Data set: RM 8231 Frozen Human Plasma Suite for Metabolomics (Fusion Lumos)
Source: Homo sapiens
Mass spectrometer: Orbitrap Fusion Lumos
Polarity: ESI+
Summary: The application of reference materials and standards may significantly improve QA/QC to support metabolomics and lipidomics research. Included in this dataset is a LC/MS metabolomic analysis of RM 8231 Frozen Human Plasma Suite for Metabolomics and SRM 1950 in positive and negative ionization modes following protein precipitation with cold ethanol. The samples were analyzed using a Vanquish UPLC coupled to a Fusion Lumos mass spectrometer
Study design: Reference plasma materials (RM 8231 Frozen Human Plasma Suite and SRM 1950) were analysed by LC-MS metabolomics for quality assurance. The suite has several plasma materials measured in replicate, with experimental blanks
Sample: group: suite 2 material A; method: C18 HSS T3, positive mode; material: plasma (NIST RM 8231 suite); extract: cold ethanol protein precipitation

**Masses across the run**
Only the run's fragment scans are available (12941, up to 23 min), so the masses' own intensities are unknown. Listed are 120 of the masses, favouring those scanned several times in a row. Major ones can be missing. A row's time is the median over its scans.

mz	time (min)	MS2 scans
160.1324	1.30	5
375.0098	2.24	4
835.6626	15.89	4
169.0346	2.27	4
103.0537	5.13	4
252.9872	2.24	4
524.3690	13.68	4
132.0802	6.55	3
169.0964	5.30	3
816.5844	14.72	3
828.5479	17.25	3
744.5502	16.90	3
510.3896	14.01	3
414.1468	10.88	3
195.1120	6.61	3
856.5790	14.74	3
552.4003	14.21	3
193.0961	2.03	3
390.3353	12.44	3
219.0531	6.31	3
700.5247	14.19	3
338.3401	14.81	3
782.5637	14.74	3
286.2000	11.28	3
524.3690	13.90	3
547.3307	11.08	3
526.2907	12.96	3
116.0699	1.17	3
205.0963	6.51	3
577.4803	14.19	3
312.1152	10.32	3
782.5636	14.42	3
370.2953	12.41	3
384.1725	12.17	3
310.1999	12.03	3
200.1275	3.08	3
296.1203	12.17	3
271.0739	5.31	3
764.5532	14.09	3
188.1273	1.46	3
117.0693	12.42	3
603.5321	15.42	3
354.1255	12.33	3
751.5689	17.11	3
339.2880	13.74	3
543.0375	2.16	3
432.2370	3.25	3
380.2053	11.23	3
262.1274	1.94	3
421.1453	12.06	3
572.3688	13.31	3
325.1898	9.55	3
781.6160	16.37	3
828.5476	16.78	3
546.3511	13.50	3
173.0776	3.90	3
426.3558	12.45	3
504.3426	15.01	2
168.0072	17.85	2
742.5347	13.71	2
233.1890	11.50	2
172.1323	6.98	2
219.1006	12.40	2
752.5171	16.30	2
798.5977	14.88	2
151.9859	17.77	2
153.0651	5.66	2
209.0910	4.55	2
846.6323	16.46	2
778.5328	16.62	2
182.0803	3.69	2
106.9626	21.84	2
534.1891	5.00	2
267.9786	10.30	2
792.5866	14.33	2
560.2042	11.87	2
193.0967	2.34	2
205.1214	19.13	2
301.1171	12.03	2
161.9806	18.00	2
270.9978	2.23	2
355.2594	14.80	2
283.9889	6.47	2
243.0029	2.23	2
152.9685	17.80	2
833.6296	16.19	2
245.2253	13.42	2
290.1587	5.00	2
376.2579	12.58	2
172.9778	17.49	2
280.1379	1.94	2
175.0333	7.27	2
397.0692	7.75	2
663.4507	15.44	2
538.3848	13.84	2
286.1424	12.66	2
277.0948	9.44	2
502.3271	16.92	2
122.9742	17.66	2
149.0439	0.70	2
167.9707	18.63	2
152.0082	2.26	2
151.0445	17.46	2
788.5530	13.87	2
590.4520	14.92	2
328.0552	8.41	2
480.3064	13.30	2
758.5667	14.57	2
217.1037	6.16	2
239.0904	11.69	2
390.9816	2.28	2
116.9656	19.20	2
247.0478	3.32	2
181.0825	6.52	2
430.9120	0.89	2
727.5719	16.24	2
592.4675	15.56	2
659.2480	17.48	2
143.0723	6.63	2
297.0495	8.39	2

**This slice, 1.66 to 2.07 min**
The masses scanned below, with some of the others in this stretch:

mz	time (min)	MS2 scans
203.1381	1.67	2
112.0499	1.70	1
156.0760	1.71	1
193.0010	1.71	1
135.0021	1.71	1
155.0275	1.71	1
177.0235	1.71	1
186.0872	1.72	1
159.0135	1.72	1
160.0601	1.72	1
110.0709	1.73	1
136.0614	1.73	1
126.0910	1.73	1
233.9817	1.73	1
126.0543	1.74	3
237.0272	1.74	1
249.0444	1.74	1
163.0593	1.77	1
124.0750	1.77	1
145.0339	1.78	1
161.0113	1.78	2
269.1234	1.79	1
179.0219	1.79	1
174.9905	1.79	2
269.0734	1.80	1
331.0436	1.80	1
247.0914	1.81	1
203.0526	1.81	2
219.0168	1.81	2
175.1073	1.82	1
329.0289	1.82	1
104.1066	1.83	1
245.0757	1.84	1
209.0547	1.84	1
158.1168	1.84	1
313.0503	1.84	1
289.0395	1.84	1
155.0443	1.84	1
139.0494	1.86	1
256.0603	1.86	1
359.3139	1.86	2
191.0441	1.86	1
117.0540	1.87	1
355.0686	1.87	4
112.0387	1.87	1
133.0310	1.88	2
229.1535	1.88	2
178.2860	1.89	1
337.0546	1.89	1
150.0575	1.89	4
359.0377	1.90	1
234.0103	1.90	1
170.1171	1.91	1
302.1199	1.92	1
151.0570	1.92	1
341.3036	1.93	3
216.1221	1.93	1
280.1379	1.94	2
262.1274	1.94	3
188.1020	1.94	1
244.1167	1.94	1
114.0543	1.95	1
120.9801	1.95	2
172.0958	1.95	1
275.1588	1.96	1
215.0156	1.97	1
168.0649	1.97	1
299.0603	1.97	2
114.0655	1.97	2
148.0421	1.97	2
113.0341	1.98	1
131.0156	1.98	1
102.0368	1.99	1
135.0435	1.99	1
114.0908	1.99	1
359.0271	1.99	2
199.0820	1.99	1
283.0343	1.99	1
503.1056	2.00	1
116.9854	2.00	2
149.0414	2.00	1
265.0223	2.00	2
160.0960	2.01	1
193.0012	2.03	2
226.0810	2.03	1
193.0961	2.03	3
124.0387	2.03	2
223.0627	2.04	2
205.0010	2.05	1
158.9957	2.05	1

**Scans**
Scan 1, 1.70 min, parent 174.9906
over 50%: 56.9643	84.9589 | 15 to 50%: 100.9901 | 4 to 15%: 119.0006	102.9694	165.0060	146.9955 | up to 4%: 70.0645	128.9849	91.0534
Likely calcium adduct ion: CaC4H7O5+. Estimated probability 0.93.

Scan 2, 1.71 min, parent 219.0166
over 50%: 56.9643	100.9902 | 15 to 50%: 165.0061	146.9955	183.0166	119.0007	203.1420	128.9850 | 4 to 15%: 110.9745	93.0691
Neutral losses: C6H10O5 to 56.9643.

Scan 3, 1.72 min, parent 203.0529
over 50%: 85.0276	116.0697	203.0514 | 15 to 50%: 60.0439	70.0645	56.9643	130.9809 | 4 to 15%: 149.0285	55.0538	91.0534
Tentative composition C7H8N4NaO2+. This ion alone may not settle the call. Estimated probability 0.88.
Peak assignments: 55.0538 C4H7+ loss of C3HN4NaO2; 60.0439 C2H6NO+ loss of C5H2N3NaO; 70.0645 C4H8N+ loss of C3N3NaO2; 85.0276 C4H5O2+ loss of C3H3N4Na; 203.0514 C7H8N4NaO2+ (precursor)

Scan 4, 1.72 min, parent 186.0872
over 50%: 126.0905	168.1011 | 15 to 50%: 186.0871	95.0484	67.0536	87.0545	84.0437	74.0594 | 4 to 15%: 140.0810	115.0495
The ion is C7H12N3O3+. May be an in-source fragment. Estimated probability 0.95.
Peak assignments: 67.0536 C5H7+ loss of C2H5N3O3; 74.0594 C3H8NO+ loss of C4H4N2O2; 84.0437 C4H6NO+ loss of C3H6N2O2; 87.0545 C3H7N2O+ loss of C4H5NO2; 95.0484 C6H7O+ loss of CH5N3O2; 115.0495 C4H7N2O2+ loss of C3H5NO; 140.0810 C6H10N3O+ loss of CH2O2; 186.0871 C7H12N3O3+ (precursor)

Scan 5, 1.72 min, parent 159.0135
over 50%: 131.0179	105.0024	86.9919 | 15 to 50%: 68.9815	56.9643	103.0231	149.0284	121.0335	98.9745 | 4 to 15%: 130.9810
Likely magnesium adduct ion: MgC4H7O5+. Estimated probability 0.57.

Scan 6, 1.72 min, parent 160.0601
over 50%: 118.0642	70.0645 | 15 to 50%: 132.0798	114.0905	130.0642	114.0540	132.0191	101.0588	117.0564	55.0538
Tentative composition C6H10NO4+. This spectrum alone may not be enough to confirm it. Much of the strong signal is not assigned to this ion.

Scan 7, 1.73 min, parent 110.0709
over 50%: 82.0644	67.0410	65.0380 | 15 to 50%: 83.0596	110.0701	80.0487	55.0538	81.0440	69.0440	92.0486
The ion is C5H8N3+. May be an in-source fragment. Estimated probability 1.00.
Peak assignments: 55.0538 C4H7+ loss of CHN3; 69.0440 C3H5N2+ loss of C2H3N; 81.0440 C4H5N2+ loss of CH3N; 83.0596 C4H7N2+ loss of HCN; 110.0701 C5H8N3+ (precursor)

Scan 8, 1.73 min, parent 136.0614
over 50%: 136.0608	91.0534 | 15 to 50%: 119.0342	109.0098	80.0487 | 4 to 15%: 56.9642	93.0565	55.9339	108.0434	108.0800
Tentative composition C5H6N5+.

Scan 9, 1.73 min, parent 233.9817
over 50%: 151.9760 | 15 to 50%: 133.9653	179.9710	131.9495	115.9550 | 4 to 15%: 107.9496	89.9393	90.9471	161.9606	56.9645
Reads as inorganic or metal-containing ion. Estimated probability 0.80.

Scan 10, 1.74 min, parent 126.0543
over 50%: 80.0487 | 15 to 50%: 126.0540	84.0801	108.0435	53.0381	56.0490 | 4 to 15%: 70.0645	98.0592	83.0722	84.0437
Likely formula C6H7NO2 ([M+H]+, ion C6H8NO2+). Estimated probability 0.86.
Peak assignments: 53.0381 C4H5+ loss of C2H3NO2; 56.0490 C3H6N+ loss of C3H2O2; 70.0645 C4H8N+ loss of C2O2; 80.0487 C5H6N+ loss of CH2O2; 84.0437 C4H6NO+ loss of C2H2O; 98.0592 C5H8NO+ loss of CO; 108.0435 C6H6NO+ loss of H2O; 126.0540 C6H8NO2+ (precursor)
Chance of each structure for C6H7NO2 [M+H]+: 4-Aminocatechol, Nc1ccc(O)c(O)c1 39%; 4-iminocyclohexa-1,5-diene-1,3-diol, N=C1C=CC(O)=CC1O 5%; 3,6-Dihydronicotinic acid, O=C(O)C1C=CCN=C1 3%; not listed 53%

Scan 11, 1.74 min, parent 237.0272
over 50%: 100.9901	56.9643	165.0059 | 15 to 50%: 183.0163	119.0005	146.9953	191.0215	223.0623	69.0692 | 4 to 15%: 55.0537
Neutral losses: CH2O2 to 191.0215, C6H12O6 to 56.9643. By mass alone: 55.0537 C4H7+.

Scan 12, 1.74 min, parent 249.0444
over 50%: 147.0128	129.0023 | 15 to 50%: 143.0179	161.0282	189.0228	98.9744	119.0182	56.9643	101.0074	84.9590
Neutral losses: C2H4O2 to 189.0228.

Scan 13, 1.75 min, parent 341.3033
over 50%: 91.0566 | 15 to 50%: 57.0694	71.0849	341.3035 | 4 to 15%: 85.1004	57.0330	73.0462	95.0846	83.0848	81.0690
The ion is C21H41O3+. Much of the strong signal is not assigned to this ion.

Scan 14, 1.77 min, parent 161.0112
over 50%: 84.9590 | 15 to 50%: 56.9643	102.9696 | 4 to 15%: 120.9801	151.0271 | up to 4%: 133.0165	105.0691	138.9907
Likely calcium adduct ion: CaC4H9O4+. Estimated probability 0.79.

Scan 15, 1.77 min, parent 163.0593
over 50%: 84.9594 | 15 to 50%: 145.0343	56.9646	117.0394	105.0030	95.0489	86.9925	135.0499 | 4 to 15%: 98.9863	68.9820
Tentative composition C6H11O5+. Much of the strong signal is not assigned to this ion.

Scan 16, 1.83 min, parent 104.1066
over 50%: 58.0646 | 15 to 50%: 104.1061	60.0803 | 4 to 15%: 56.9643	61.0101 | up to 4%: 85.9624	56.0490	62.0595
Tentatively Choline, C[N+](C)(C)CCO or a related isomer (C5H14NO, [M]+). Estimated probability 0.61.
Peak assignments: 58.0646 C3H8N+ loss of C2H6O; 60.0803 C3H10N+ loss of C2H4O; 104.1061 C5H14NO+ (precursor)
Chance of each structure for C5H14NO [M]+: Choline, C[N+](C)(C)CCO 46%; not listed 54%

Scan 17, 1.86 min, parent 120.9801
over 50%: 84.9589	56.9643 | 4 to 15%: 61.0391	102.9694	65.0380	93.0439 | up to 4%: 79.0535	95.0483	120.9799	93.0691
Likely calcium adduct ion: CaCH5O4+. Estimated probability 0.56.

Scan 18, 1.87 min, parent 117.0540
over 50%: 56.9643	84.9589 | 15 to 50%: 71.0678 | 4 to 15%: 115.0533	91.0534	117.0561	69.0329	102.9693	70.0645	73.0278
Tentative composition C5H9O3+. This spectrum alone may not be enough to confirm it. Much of the strong signal is not assigned to this ion.

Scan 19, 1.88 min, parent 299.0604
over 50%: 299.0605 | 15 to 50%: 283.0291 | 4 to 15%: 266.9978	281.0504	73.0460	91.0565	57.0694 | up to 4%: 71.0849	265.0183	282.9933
By mass alone: 71.0849 C5H11+, 57.0694 C4H9+.

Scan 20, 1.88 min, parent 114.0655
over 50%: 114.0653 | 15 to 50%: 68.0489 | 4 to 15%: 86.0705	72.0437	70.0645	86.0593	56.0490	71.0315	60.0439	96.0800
Likely formula C4H7N3O ([M+H]+, ion C4H8N3O+).

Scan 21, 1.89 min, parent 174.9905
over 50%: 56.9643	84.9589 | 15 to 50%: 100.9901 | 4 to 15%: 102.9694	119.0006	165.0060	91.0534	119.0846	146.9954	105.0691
Likely calcium adduct ion: CaC4H7O5+. Estimated probability 0.93.

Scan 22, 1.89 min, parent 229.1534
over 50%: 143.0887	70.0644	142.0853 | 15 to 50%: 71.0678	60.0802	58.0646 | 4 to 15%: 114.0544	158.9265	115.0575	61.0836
The ion is C11H21N2O3+. Estimated probability 0.95.
Peak assignments: 58.0646 C3H8N+ loss of C8H13NO3; 60.0802 C3H10N+ loss of C8H11NO3; 70.0644 C4H8N+ loss of C7H13NO3; 114.0544 C5H8NO2+ loss of C6H13NO; 142.0853 C7H12NO2+ loss of C4H9NO

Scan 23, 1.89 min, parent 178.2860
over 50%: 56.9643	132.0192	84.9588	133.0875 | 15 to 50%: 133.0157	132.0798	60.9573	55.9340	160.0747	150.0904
Unassigned.

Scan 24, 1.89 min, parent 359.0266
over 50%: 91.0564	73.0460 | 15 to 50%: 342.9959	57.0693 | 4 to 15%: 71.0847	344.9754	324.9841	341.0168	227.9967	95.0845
By mass alone: 95.0845 C7H11+, 71.0847 C5H11+, 57.0693 C4H9+.

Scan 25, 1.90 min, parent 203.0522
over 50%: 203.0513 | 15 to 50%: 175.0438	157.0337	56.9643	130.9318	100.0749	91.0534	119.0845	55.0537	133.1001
Tentative composition C6H12NaO6+. This scan alone may not settle the call. Much of the strong signal is not assigned to this ion.

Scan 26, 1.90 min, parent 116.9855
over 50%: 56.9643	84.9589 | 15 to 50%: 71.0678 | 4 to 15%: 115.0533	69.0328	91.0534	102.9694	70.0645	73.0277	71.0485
Reads as inorganic or metal-containing ion. Estimated probability 0.80.

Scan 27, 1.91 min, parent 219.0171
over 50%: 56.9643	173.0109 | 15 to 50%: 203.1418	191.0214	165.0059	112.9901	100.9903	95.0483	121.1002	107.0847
Neutral losses: CO to 191.0214, CH2O2 to 173.0109, C6H10O5 to 56.9643.

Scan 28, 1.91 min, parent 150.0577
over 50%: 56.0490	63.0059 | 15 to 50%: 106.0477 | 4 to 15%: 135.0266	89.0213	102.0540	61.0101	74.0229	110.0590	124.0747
Likely Methionine, CSCCC(N)C(=O)O (C5H11NO2S, [M+H]+). Much of the strong signal is not assigned to this ion.

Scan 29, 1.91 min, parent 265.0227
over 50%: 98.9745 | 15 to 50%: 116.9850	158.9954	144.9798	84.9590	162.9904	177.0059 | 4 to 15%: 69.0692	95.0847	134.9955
Likely calcium adduct ion: CaC7H13O8+. This scan alone may not settle the call. Estimated probability 0.85.

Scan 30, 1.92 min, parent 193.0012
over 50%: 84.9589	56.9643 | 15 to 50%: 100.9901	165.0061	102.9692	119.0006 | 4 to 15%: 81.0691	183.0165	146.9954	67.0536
Likely calcium adduct ion: CaC4H9O6+. Estimated probability 0.77.

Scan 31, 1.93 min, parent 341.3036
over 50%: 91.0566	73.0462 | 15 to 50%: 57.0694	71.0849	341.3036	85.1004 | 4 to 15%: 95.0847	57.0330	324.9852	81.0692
The ion is C21H41O3+. This scan alone may not settle the call. Much of the strong signal is not assigned to this ion.

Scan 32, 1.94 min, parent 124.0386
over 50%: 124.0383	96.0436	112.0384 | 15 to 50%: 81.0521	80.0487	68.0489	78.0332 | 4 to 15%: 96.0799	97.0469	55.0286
Likely formula C6H5NO2 ([M+H]+, ion C6H6NO2+). Estimated probability 0.81.
Peak assignments: 68.0489 C4H6N+ loss of C2O2; 78.0332 C5H4N+ loss of CH2O2; 80.0487 C5H6N+ loss of CO2; 96.0436 C5H6NO+ loss of CO; 124.0383 C6H6NO2+ (precursor)

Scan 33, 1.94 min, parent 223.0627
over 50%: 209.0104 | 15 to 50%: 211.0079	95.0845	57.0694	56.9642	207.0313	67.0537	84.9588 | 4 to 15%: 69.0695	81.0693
By mass alone: 95.0845 C7H11+, 81.0693 C6H9+, 69.0695 C5H9+, 67.0537 C5H7+, 57.0694 C4H9+.

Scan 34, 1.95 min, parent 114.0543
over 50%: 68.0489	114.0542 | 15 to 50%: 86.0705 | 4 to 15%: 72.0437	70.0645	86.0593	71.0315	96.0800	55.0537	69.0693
Likely formula C5H7NO2 ([M+H]+, ion C5H8NO2+). Estimated probability 0.86.
Peak assignments: 55.0537 C4H7+ loss of CHNO2; 68.0489 C4H6N+ loss of CH2O2; 70.0645 C4H8N+ loss of CO2; 72.0437 C3H6NO+ loss of C2H2O; 86.0593 C4H8NO+ loss of CO; 114.0542 C5H8NO2+ (precursor)

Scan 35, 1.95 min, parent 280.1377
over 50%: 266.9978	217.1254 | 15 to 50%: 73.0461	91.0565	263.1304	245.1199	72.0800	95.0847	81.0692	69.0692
The ion is C11H22NO7+. This scan alone may not settle the call. Much of the strong signal is not assigned to this ion.

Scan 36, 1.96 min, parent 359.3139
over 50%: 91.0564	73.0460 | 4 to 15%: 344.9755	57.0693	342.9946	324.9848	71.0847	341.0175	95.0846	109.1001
The ion is C21H43O4+. Much of the strong signal is not assigned to this ion.

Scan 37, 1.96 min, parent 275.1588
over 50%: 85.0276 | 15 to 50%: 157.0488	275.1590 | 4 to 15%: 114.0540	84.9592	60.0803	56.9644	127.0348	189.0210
Likely formula C12H22N2O5 ([M+H]+, ion C12H23N2O5+). Estimated probability 0.86.
Peak assignments: 60.0803 C3H10N+; 85.0276 C4H5O2+ loss of C8H18N2O3; 114.0540 C5H8NO2+ loss of C7H15NO3; 157.0488 C7H9O4+ loss of C5H14N2O; 275.1590 C12H23N2O5+ (precursor)
Chance of each structure for C12H22N2O5 [M+H]+: CC(=O)NCCC(=O)OC(CC(=O)[O-])C[N+](C)(C)C (in silico) 20%; not listed 80%

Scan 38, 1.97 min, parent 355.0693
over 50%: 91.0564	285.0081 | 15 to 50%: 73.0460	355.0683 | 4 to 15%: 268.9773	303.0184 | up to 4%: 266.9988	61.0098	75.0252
Reads as siloxane background ion. Estimated probability 0.95.

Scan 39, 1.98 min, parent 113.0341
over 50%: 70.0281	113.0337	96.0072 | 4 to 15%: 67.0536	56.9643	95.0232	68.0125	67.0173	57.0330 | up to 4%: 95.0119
[M+H]+ of C4H4N2O2; best candidate, uncertain: Uracil, O=c1cc[nH]c(=O)[nH]1. Estimated probability 0.61.
Peak assignments: 57.0330 C3H5O+ loss of CN2O; 68.0125 C3H2NO+ loss of CH3NO; 70.0281 C3H4NO+ loss of HNCO; 95.0232 C4H3N2O+ loss of H2O; 96.0072 C4H2NO2+ loss of NH3; 113.0337 C4H5N2O2+ (precursor)
Chance of each structure for C4H4N2O2 [M+H]+: Uracil, O=c1cc[nH]c(=O)[nH]1 61%; not listed 39%

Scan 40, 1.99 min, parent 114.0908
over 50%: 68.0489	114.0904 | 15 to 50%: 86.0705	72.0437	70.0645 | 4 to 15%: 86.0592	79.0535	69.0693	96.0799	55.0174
Likely formula C6H11NO ([M+H]+, ion C6H12NO+). Estimated probability 0.71.
Peak assignments: 55.0174 C3H3O+ loss of C3H9N; 68.0489 C4H6N+ loss of C2H6O; 69.0693 C5H9+ loss of CH3NO; 70.0645 C4H8N+ loss of C2H4O; 72.0437 C3H6NO+ loss of C3H6; 79.0535 C6H7+ loss of H2O + NH3; 86.0592 C4H8NO+ loss of C2H4; 96.0799 C6H10N+ loss of H2O; 114.0904 C6H12NO+ (precursor)
Chance of each structure for C6H11NO [M+H]+: Caprolactam, OC1=NCCCCC1 16%; 2-imino-4-methylpentanal, CC(C)CC(=N)C=O 5%; 2-iminohexanal, CCCCC(=N)C=O 5%; not listed 74%

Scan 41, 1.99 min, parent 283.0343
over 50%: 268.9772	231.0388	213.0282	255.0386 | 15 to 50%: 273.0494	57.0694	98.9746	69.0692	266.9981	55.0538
Neutral losses: CO to 255.0386. By mass alone: 69.0692 C5H9+, 57.0694 C4H9+, 55.0538 C4H7+.

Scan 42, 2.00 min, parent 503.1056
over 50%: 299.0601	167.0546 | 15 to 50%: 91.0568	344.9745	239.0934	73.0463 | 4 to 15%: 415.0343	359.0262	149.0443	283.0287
Reads as siloxane background ion. Estimated probability 0.95.

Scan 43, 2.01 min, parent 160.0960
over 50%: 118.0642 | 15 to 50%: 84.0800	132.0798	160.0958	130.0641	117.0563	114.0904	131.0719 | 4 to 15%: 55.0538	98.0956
The ion is C7H14NO3+. This ion alone may not settle the call. Much of the strong signal is not assigned to this ion.

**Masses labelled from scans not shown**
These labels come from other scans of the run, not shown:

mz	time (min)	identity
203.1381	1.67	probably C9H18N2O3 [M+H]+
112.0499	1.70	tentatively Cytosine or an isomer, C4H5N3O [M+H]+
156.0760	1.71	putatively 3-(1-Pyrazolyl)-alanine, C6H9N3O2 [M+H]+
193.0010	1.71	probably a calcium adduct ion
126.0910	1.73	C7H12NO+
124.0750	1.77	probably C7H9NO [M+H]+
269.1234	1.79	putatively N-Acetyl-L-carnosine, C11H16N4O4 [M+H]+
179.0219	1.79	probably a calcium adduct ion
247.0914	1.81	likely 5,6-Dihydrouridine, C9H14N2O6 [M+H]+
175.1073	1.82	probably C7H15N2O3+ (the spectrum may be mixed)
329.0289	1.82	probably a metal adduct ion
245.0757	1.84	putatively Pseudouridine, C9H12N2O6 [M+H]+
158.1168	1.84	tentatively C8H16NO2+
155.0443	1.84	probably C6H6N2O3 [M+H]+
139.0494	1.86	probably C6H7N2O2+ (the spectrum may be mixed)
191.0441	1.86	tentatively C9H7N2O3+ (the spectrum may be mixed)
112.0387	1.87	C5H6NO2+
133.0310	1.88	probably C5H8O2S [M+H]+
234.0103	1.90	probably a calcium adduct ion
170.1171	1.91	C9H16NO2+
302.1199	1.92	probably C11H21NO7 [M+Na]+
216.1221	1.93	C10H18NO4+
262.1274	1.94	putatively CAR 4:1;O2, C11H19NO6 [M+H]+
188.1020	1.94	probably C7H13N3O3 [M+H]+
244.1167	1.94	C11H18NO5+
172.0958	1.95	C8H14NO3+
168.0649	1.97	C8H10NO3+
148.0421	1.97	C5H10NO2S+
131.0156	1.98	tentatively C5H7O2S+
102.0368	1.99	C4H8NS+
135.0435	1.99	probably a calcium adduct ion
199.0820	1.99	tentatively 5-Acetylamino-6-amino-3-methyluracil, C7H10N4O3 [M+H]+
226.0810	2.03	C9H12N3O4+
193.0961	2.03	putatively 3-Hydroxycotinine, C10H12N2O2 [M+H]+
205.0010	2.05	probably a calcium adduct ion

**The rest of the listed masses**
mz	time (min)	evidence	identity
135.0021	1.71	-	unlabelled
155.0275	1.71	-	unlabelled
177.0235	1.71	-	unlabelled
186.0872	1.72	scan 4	probably C7H12N3O3+
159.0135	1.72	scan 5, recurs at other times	probably a magnesium adduct ion (perhaps background, or a peak's tail)
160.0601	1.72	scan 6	tentatively C6H10NO4+ (the spectrum may be mixed)
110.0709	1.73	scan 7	C5H8N3+
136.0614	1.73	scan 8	tentatively C5H6N5+
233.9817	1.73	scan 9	probably an inorganic or metal-containing ion
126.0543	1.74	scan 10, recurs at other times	probably C6H7NO2 [M+H]+ (perhaps background, or a peak's tail)
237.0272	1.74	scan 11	unlabelled
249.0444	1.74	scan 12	unlabelled
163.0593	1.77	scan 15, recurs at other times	tentatively C6H11O5+ (the spectrum may be mixed) (perhaps background, or a peak's tail)
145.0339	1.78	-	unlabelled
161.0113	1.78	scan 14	probably a calcium adduct ion
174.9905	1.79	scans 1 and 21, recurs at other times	probably a calcium adduct ion (perhaps background, or a peak's tail)
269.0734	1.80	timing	probably [M+Na]+ of the molecule that gives 247.0914 (likely 5,6-Dihydrouridine)
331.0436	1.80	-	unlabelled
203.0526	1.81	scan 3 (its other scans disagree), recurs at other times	tentatively C7H8N4NaO2+ (perhaps background, or a peak's tail)
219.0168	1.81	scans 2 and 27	unlabelled
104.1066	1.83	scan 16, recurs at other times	tentatively Choline or an isomer, C5H14NO [M]+ (perhaps background, or a peak's tail)
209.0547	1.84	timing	probably [M+H-2H2O]+ of the molecule that gives 245.0757 (putatively Pseudouridine)
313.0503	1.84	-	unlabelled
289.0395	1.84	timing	probably [M+2Na-H]+ of the molecule that gives 245.0757 (putatively Pseudouridine)
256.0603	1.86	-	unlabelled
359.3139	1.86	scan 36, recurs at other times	probably C21H43O4+ (the spectrum may be mixed) (perhaps background, or a peak's tail)
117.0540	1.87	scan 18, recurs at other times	tentatively C5H9O3+ (the spectrum may be mixed) (perhaps background, or a peak's tail)
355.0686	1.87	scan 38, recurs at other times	probably a siloxane background ion (perhaps background, or a peak's tail)
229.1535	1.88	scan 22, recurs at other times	C11H21N2O3+ (perhaps background, or a peak's tail)
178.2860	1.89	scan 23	unlabelled
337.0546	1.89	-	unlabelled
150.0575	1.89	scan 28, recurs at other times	likely Methionine, C5H11NO2S [M+H]+ (the spectrum may be mixed) (perhaps background, or a peak's tail)
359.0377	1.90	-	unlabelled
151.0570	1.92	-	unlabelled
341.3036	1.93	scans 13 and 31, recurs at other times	probably C21H41O3+ (the spectrum may be mixed) (perhaps background, or a peak's tail)
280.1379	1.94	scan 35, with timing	probably [M+H]+ of the molecule that gives 302.1199 (C11H21NO7)
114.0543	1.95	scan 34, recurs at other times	probably C5H7NO2 [M+H]+ (perhaps background, or a peak's tail)
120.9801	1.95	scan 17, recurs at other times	probably a calcium adduct ion (perhaps background, or a peak's tail)
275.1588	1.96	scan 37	probably C12H22N2O5 [M+H]+
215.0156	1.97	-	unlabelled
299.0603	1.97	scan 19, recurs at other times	unlabelled (perhaps background, or a peak's tail)
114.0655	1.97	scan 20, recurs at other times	probably C4H7N3O [M+H]+ (perhaps background, or a peak's tail)
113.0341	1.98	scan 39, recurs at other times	tentatively Uracil, C4H4N2O2 [M+H]+ (perhaps background, or a peak's tail)
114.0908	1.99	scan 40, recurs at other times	probably C6H11NO [M+H]+ (perhaps background, or a peak's tail)
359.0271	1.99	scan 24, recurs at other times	unlabelled (perhaps background, or a peak's tail)
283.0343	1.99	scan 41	unlabelled
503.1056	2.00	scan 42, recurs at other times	probably a siloxane background ion (perhaps background, or a peak's tail)
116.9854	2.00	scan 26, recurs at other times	probably an inorganic or metal-containing ion (perhaps background, or a peak's tail)
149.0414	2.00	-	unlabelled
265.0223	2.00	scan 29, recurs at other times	probably a calcium adduct ion (perhaps background, or a peak's tail)
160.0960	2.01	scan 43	probably C7H14NO3+ (the spectrum may be mixed)
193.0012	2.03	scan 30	probably a calcium adduct ion
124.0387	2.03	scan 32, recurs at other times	probably C6H5NO2 [M+H]+ (perhaps background, or a peak's tail)
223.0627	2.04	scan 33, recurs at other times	unlabelled (perhaps background, or a peak's tail)
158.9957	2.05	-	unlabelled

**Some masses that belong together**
- At 1.81 min, 2 masses probably come from one molecule, likely 5,6-Dihydrouridine (C9H14N2O6): 247.0914 [M+H]+ and 269.0734 [M+Na]+.
- At 1.84 min, 3 masses probably come from one molecule, putatively Pseudouridine (C9H12N2O6): 245.0757 [M+H]+, 209.0547 [M+H-2H2O]+ and 289.0395 [M+2Na-H]+.
- At 1.92 min, 2 masses probably come from one molecule, C11H21NO7: 302.1199 [M+Na]+ and 280.1379 [M+H]+.